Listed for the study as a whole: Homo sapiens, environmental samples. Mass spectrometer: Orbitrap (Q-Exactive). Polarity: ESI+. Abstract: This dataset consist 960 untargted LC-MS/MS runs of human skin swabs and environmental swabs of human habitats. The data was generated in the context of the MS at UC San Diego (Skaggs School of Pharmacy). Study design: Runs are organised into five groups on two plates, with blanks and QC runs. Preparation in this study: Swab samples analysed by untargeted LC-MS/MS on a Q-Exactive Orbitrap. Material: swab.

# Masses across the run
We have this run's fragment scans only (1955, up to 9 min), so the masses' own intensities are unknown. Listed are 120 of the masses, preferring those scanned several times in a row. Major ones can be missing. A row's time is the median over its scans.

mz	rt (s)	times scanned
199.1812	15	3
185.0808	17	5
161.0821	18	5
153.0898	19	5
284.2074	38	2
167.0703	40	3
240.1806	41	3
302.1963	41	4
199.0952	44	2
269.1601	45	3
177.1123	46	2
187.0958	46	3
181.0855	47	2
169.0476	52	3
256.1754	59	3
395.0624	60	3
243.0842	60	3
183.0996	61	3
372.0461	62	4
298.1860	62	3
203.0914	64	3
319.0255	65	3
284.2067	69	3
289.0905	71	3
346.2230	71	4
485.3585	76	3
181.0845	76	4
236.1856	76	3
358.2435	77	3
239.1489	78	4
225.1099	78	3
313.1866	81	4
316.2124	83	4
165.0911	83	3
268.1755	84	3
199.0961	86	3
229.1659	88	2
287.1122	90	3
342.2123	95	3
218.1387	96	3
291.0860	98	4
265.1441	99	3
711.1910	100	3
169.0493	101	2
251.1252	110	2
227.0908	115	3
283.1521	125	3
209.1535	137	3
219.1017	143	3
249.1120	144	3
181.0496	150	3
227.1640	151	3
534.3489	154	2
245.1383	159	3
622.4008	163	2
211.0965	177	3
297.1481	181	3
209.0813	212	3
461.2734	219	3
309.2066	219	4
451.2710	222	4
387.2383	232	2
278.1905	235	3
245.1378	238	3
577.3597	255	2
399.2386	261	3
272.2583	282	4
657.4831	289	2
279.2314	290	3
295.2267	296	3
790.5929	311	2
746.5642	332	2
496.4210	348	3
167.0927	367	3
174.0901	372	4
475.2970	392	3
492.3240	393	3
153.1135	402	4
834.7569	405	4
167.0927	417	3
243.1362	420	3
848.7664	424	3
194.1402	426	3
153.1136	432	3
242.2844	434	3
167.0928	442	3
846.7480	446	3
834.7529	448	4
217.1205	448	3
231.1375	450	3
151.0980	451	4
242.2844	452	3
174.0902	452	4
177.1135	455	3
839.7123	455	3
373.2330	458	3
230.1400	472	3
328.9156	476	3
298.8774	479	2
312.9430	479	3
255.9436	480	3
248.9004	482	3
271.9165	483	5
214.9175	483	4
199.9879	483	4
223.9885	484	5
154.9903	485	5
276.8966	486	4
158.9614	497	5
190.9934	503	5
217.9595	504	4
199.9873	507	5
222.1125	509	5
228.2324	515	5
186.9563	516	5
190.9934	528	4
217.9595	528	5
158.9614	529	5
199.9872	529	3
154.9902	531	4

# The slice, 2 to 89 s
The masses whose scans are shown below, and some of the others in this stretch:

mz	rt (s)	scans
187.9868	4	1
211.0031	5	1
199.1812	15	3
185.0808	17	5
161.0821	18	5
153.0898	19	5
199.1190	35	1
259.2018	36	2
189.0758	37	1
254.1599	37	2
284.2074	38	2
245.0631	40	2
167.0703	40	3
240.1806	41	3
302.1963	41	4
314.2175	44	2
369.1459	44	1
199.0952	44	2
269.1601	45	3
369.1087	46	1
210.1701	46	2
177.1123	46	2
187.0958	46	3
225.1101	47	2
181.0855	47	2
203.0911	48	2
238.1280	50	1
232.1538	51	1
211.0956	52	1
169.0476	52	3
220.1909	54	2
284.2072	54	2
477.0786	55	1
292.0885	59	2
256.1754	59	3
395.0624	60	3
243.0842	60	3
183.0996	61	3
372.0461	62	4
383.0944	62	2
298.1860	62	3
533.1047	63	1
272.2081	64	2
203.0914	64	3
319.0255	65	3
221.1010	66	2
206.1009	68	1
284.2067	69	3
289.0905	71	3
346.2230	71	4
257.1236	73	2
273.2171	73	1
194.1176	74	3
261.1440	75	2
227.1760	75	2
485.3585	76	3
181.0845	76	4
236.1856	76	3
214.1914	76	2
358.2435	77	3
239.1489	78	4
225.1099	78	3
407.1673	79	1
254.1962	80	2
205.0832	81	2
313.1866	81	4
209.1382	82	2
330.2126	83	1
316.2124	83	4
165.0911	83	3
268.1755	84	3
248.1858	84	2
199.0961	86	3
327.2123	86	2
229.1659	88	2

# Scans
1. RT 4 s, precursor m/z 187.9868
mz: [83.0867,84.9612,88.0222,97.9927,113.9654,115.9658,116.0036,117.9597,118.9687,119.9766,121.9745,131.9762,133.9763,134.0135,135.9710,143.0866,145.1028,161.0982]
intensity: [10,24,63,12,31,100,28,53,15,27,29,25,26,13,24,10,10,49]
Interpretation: Reads as inorganic or metal-containing ion. Estimated probability 0.80.

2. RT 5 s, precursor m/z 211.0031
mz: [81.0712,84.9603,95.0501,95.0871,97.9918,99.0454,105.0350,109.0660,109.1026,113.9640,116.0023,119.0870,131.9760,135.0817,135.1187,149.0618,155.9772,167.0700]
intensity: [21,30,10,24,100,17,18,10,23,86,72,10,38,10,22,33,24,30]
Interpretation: No annotation.

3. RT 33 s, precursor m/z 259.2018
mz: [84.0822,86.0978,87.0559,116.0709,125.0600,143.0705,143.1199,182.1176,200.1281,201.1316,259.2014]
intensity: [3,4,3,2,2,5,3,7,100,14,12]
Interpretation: Ion formula C13H27N2O3+; adduct and structure open. Estimated probability 0.93.
Peaks:
143.0705: C7H11O3+
182.1176: C10H16NO2+
200.1281: C10H18NO3+ loss of C3H9N
259.2014: C13H27N2O3+ (precursor)

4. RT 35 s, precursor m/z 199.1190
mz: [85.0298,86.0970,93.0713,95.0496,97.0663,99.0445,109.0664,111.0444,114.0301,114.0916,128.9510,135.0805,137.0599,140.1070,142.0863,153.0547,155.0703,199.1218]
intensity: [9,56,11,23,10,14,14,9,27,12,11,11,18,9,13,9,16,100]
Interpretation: Small ions: 155.0703 C8H11O3+, 142.0863 C7H12NO2+, 140.1070 C8H14NO+, 114.0916 C6H12NO+, 86.0970 C5H12N+. Tentative formulas, best first: C8H15N4O2+, score 0.23.

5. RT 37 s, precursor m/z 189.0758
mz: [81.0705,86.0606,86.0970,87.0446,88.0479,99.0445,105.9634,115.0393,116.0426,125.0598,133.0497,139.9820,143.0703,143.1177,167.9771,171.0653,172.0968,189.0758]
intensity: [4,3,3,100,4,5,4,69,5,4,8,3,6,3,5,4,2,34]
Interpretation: Ion formula C8H13O5+; adduct and structure open. Estimated probability 0.99.
Peaks:
87.0446: C4H7O2+
99.0445: C5H7O2+ loss of C3H6O3
115.0393: C5H7O3+ loss of C3H6O2
125.0598: C7H9O2+ loss of CH2O2 + H2O
133.0497: C5H9O4+ loss of C3H4O
143.0703: C7H11O3+ loss of CH2O2
171.0653: C8H11O4+ loss of H2O
189.0758: C8H13O5+ (precursor)

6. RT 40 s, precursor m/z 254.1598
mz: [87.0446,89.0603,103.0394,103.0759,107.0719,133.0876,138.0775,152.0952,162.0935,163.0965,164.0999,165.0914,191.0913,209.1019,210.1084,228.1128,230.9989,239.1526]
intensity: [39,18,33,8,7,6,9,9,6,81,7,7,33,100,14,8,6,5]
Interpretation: C10H24NO6+; most likely C10H20O6 as [M+NH4]+. No structure assigned. Estimated probability 0.93.
Peaks:
87.0446: C4H7O2+
89.0603: C4H9O2+
103.0394: C4H7O3+
103.0759: C5H11O2+
163.0965: C7H15O4+ loss of C3H9NO2
165.0914: C10H13O2+
191.0913: C8H15O5+
209.1019: C8H17O6+ loss of C2H7N
Candidates for C10H20O6 [M+NH4]+, with the chance of each:
23% ethyl 2-[2-[2-(2-hydroxyethoxy)ethoxy]ethoxy]acetate, CCOC(=O)COCCOCCOCCO
77% something else

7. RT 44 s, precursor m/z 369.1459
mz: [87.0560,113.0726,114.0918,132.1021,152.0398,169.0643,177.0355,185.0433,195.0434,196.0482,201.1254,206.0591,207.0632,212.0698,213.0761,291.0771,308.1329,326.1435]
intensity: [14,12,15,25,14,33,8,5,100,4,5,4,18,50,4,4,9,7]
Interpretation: Small ions: 132.1021 C6H14NO2+, 114.0918 C6H12NO+, 87.0560 C3H7N2O+.

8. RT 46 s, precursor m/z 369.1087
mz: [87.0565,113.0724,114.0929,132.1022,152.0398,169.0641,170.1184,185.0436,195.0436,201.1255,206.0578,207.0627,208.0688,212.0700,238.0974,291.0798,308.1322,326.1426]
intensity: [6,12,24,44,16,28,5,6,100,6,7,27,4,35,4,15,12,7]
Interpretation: Small ions: 170.1184 C9H16NO2+, 132.1022 C6H14NO2+.

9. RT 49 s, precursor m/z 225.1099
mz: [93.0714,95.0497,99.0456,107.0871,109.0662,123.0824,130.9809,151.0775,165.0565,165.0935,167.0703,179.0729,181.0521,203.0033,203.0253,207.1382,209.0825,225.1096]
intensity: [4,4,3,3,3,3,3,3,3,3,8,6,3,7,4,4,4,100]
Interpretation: Ion formula probably C10H18NaO4+. A better scan would help confirm this.

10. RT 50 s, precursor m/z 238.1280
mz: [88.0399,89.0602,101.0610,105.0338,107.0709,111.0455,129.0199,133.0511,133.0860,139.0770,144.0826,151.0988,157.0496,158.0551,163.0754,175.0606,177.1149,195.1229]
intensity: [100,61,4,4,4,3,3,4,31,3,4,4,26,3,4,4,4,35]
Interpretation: [M+H]+ of C9H19NO6, probably 2-[2-[2-(2-hydroxyethoxy)ethoxy]ethoxy]ethyl carbamate, NC(=O)OCCOCCOCCOCCO. Estimated probability 0.71.
Peaks:
88.0399: C3H6NO2+
89.0602: C4H9O2+ from *CCOCCO
105.0338: C7H5O+
107.0709: C4H11O3+ from *OCCOCCO
157.0496: C7H9O4+
175.0606: C7H11O5+
195.1229: C8H19O5+ loss of HNCO
Candidates for C9H19NO6 [M+H]+, with the chance of each:
71% 2-[2-[2-(2-hydroxyethoxy)ethoxy]ethoxy]ethyl carbamate, NC(=O)OCCOCCOCCOCCO
29% something else

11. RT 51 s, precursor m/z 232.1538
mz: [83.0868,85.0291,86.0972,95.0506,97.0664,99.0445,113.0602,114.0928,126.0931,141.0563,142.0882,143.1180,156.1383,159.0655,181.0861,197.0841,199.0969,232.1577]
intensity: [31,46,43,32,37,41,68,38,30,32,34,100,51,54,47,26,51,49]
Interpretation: Ion formula C11H22NO4+; adduct and structure open. A better scan would help confirm this.

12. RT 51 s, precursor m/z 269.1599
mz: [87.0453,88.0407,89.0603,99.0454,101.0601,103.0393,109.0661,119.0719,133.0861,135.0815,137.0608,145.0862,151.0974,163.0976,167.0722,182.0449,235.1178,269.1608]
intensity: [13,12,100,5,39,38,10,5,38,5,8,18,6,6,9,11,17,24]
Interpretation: C11H25O7+; most likely C11H24O7 as [M+H]+. No structure assigned. Estimated probability 0.77.
Peaks:
89.0603: C4H9O2+
101.0601: C5H9O2+
103.0393: C4H7O3+
135.0815: C9H11O+
137.0608: C8H9O2+
145.0862: C7H13O3+
151.0974: C6H15O4+
163.0976: C7H15O4+
235.1178: C10H19O6+
269.1608: C11H25O7+ (precursor)
Candidates for C11H24O7 [M+H]+, with the chance of each:
9% OCCOCCOCCOCC(O)COCCO (in silico)
7% 1,3-bis[2-(2-hydroxyethoxy)ethoxy]propan-2-ol, OCCOCCOCC(O)COCCOCCO
84% something else

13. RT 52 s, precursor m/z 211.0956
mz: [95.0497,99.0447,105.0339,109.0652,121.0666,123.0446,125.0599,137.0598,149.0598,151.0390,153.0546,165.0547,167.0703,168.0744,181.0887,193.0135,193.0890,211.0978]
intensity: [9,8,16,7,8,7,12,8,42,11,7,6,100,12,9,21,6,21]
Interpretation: Ion formula probably C11H15O4+. A better scan would help confirm this. Estimated probability 0.83.
Peaks:
95.0497: C6H7O+
99.0447: C5H7O2+
105.0339: C7H5O+
109.0652: C7H9O+
123.0446: C7H7O2+ loss of C4H8O2
125.0599: C7H9O2+ loss of C4H6O2
137.0598: C8H9O2+ loss of C3H6O2
149.0598: C9H9O2+ loss of C2H6O2
151.0390: C8H7O3+ loss of C3H8O
153.0546: C8H9O3+ loss of C3H6O
165.0547: C9H9O3+ loss of C2H6O
167.0703: C9H11O3+ loss of C2H4O
211.0978: C11H15O4+ (precursor)

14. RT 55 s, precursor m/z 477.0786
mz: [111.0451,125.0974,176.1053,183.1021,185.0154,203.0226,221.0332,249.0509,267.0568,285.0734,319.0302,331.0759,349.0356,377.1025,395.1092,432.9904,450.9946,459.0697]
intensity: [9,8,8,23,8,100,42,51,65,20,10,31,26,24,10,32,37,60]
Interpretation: Mass differences fit H2O to 459.0697. Tentative formulas, best first: C17H19N4NaO9P+, score 0.14.

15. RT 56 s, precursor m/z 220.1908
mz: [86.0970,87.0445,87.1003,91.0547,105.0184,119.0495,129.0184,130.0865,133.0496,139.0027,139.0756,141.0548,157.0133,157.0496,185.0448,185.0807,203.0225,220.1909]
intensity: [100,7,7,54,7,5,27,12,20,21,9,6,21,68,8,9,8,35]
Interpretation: Ion formula C11H26NO3+; adduct and structure open. A better scan would help confirm this.

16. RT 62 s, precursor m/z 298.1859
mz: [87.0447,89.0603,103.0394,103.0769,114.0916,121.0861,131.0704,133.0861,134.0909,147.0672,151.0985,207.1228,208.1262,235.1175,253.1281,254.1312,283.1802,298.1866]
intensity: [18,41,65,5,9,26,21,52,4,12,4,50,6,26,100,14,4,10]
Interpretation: C12H28NO7+; most likely C12H24O7 as [M+NH4]+. No structure assigned. Estimated probability 0.97.
Peaks:
87.0447: C4H7O2+
89.0603: C4H9O2+
103.0394: C4H7O3+
121.0861: C5H13O3+
131.0704: C6H11O3+
207.1228: C9H19O5+ loss of C3H9NO2
235.1175: C10H19O6+
253.1281: C10H21O7+ loss of C2H7N
298.1866: C12H28NO7+ (precursor)
Candidates for C12H24O7 [M+NH4]+, with the chance of each:
48% CCOC(=O)COCCOCCOCCOCCO
52% something else

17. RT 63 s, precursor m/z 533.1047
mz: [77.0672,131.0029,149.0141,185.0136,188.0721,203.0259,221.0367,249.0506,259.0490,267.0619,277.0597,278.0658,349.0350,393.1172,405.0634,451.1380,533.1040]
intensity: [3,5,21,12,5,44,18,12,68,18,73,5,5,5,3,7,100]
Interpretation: Tentative formulas, best first: C15H27N4O13P2+, score 0.32.

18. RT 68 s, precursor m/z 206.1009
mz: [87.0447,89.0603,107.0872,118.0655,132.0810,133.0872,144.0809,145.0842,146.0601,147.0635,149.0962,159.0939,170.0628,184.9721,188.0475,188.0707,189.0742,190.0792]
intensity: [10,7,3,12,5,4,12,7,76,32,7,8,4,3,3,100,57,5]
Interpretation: [M+H]+ of C11H12N2O2, probably Tryptophan, NC(Cc1c[nH]c2ccccc12)C(=O)O. Estimated probability 0.79. Likely class: Indoles and derivatives. The selected precursor is its M+1 isotope peak.

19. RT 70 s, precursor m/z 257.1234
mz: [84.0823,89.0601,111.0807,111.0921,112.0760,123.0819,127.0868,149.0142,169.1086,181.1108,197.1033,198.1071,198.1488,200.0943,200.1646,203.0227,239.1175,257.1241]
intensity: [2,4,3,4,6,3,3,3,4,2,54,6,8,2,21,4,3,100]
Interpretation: Mass differences fit C2H4O2 to 197.1033. Small ions: 169.1086 C7H13N4O+, 127.0868 C6H11N2O+, 112.0760 C6H10NO+, 111.0921 C6H11N2+, 89.0601 C4H9O2+.

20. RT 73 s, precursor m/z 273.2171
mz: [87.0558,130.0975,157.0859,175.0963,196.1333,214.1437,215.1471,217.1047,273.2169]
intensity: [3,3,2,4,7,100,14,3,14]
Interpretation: Mass differences fit C3H9N to 214.1437. Tentative formulas, best first: C14H29N2O3+, score 0.51. Top candidate: [M+H]+ of C14H28N2O3. If C14H29N2O3+: assigned product ions: 214.1437 C11H20NO3+, 196.1333 C11H18NO2+.

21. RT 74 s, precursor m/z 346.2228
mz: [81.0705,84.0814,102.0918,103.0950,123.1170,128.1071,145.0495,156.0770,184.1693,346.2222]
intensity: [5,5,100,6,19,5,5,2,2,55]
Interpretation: C17H32NO6+; most likely C17H31NO6 as [M+H]+. No structure assigned. Estimated probability 0.99.
Peaks:
81.0705: C6H9+
84.0814: C5H10N+
102.0918: C5H12NO+
123.1170: C9H15+
128.1071: C7H14NO+
145.0495: C6H9O4+
346.2222: C17H32NO6+ (precursor)
Candidates for C17H31NO6 [M+H]+, with the chance of each:
16% CC1(C)CC(OC(=O)CCC(=O)OCCO)CC(C)(C)N1CCO (in silico)
5% CC1(C)CC(OCCOC(=O)CCC(=O)O)CC(C)(C)N1CCO (in silico)
79% something else

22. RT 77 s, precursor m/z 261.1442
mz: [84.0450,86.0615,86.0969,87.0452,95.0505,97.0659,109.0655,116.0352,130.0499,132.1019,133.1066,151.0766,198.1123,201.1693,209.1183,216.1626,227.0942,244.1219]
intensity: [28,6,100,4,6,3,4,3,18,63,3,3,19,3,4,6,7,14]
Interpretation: Formula C11H20N2O5, ion [M+H]+. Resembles gamma-Glutamylleucine (CC(C)CC(NC(=O)CCC(N)C(=O)O)C(=O)O) but not peak for peak; possibly an isomer.
Peaks:
84.0450: C4H6NO+
86.0969: C5H12N+
130.0499: C5H8NO3+
132.1019: C6H14NO2+
198.1123: C10H16NO3+ loss of CH5NO2

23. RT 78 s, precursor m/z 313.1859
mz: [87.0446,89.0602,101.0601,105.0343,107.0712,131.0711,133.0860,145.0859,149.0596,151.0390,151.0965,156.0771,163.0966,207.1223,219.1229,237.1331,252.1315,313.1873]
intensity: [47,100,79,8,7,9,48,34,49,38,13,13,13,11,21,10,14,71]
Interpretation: C13H29O8+; most likely C13H28O8 as [M+H]+. No structure assigned. Estimated probability 0.97.
Peaks:
87.0446: C4H7O2+
89.0602: C4H9O2+
101.0601: C5H9O2+
105.0343: C7H5O+
107.0712: C4H11O3+
131.0711: C6H11O3+
145.0859: C7H13O3+
149.0596: C9H9O2+
151.0390: C8H7O3+
151.0965: C6H15O4+
163.0966: C7H15O4+
207.1223: C9H19O5+
219.1229: C10H19O5+
237.1331: C10H21O6+ loss of C3H8O2
313.1873: C13H29O8+ (precursor)

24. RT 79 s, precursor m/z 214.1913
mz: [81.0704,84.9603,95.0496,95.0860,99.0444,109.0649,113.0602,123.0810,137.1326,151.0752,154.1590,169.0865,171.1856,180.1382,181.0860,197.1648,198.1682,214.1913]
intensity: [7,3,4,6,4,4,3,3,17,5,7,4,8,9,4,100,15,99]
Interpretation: C11H24N3O+; most likely C11H23N3O as [M+H]+. No structure assigned. Estimated probability 0.94.
Peaks:
81.0704: C6H9+
95.0860: C7H11+
109.0649: C7H9O+
137.1326: C10H17+ loss of CH7N3O
154.1590: C10H20N+ loss of CH4N2O
171.1856: C10H23N2+ loss of HNCO
197.1648: C11H21N2O+ loss of NH3
214.1913: C11H24N3O+ (precursor)
Candidates for C11H23N3O [M+H]+, with the chance of each:
23% (5-amino-1,3,3-trimethylcyclohexyl)methylurea, CC1(C)CC(N)CC(C)(CNC(N)=O)C1
4% [3-(aminomethyl)-3,5,5-trimethylcyclohexyl]urea, CC1(C)CC(NC(N)=O)CC(C)(CN)C1
73% something else

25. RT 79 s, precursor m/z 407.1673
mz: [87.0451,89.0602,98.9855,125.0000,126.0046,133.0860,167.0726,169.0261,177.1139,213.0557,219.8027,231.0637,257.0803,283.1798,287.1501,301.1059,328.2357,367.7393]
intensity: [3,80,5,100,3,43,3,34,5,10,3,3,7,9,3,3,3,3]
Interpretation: C14H32O11P+; most likely C14H31O11P as [M+H]+. No structure assigned. Estimated probability 0.99.
Peaks:
89.0602: C4H9O2+
125.0000: C2H6O4P+
169.0261: C4H10O5P+
213.0557: C13H9O3+
Candidates for C14H31O11P [M+H]+, with the chance of each:
20% O=P(O)(O)OCCOCCOCCOCCOCCOCCOCCO (in silico)
80% something else

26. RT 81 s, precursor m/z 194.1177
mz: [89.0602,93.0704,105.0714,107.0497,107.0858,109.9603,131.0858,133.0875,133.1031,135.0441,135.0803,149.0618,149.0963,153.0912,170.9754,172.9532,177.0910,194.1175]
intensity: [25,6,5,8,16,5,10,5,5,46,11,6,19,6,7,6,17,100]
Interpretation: Ion formula C11H16NO2+; adduct and structure open. Estimated probability 0.99.
Peaks:
93.0704: C7H9+
107.0497: C7H7O+ loss of C4H9NO
107.0858: C8H11+ loss of C3H5NO2
131.0858: C10H11+ loss of CH5NO2
135.0441: C8H7O2+ loss of C3H9N
135.0803: C9H11O+ loss of C2H5NO
149.0963: C10H13O+ loss of CH3NO
153.0912: C9H13O2+ loss of C2H3N
177.0910: C11H13O2+ loss of NH3
194.1175: C11H16NO2+ (precursor)

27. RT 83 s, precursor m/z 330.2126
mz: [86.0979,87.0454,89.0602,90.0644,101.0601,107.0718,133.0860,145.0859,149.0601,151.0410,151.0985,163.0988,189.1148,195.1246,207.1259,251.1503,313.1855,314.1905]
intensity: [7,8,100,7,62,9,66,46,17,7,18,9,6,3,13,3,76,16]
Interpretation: Appears at about the same time as scan 23, and the two masses fit one molecule, C13H28O8, as [M+H]+ there and [M+NH4]+ here. That would make the ion C13H32NO8+.
Peaks:
89.0602: C4H9O2+
101.0601: C5H9O2+
145.0859: C7H13O3+
149.0601: C9H9O2+
151.0985: C9H13NO+•
313.1855: C13H29O8+ loss of NH3
Candidates for C13H28O8 [M+NH4]+, with the chance of each:
7% OCCOCCOCCOCC(O)COCCOCCO (in silico)
4% OCCOCCOCCOCCOCC(O)COCCO (in silico)
3% pentaerythritol ethoxylate (3/4 EO/OH), OCCOCC(COCCO)(COCCO)COCCO
86% something else

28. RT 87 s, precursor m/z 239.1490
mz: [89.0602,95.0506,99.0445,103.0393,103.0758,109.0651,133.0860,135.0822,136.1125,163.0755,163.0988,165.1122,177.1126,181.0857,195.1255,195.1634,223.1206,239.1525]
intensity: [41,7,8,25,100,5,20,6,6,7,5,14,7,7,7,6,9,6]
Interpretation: C10H23O6+; most likely C10H22O6 as [M+H]+. No structure assigned. Estimated probability 0.97.
Peaks:
89.0602: C4H9O2+
99.0445: C5H7O2+
103.0393: C4H7O3+
103.0758: C5H11O2+
109.0651: C7H9O+
165.1122: C7H17O4+ loss of C3H6O2
177.1126: C8H17O4+ loss of C2H6O2

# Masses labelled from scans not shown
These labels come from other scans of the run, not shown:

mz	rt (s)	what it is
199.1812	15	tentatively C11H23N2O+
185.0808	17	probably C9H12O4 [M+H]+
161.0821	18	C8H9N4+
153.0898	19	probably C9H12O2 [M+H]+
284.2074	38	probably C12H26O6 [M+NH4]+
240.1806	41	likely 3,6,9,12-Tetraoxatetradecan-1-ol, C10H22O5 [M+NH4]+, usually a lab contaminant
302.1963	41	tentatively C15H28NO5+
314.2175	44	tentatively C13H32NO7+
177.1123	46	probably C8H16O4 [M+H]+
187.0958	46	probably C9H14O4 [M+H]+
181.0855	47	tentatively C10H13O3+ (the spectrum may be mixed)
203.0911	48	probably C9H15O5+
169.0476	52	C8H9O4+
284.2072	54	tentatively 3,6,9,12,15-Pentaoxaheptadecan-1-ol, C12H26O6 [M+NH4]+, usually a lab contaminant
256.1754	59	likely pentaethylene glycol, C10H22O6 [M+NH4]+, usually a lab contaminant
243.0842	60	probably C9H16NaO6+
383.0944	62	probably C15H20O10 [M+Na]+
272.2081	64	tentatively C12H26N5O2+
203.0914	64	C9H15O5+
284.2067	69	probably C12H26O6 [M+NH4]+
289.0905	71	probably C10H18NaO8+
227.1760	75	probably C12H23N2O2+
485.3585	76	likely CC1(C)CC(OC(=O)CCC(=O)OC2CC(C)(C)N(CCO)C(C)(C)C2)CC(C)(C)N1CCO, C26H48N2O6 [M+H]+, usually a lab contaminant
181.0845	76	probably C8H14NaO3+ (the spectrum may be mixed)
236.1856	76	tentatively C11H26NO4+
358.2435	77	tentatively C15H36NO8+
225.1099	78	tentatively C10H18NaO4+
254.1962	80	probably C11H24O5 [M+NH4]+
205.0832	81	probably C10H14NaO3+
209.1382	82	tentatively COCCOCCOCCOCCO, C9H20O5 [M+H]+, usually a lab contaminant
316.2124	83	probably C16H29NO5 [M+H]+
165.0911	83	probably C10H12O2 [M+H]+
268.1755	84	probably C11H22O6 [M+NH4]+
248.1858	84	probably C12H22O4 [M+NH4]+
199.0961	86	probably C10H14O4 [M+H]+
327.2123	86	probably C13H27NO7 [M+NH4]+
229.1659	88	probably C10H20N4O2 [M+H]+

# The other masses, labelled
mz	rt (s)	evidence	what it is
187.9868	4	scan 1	probably an inorganic or metal-containing ion
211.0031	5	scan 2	unassigned
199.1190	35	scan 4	unassigned
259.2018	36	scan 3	C13H27N2O3+
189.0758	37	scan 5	C8H13O5+
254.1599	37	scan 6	probably C10H20O6 [M+NH4]+
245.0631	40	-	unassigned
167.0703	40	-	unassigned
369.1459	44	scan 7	unassigned
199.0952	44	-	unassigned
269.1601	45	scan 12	probably C11H24O7 [M+H]+
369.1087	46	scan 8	unassigned
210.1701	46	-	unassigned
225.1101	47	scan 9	tentatively C10H18NaO4+
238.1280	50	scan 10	likely 2-[2-[2-(2-hydroxyethoxy)ethoxy]ethoxy]ethyl carbamate, C9H19NO6 [M+H]+, usually a lab contaminant
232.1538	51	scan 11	probably C11H22NO4+
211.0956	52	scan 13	tentatively C11H15O4+
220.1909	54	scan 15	probably C11H26NO3+
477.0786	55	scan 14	unassigned
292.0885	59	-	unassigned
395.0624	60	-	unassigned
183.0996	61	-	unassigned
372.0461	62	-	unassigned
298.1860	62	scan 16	probably C12H24O7 [M+NH4]+
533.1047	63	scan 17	unassigned
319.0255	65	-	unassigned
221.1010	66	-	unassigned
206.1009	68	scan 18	perhaps an isotope peak of C11H13N2O2+
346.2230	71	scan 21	probably C17H31NO6 [M+H]+
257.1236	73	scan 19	unassigned
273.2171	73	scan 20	unassigned
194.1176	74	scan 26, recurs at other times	C11H16NO2+ (perhaps background, or a peak's tail)
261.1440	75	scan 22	tentatively gamma-Glutamylleucine or an isomer, C11H20N2O5 [M+H]+
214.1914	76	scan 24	probably C11H23N3O [M+H]+
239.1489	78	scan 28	probably C10H22O6 [M+H]+
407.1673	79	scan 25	probably C14H31O11P [M+H]+
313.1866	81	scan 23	probably C13H28O8 [M+H]+
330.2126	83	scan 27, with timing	probably [M+NH4]+ of the molecule that gives 313.1866 (C13H28O8)

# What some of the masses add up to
- At 81 s, 2 masses probably come from one molecule, C13H28O8: 313.1866 [M+H]+ and 330.2126 [M+NH4]+.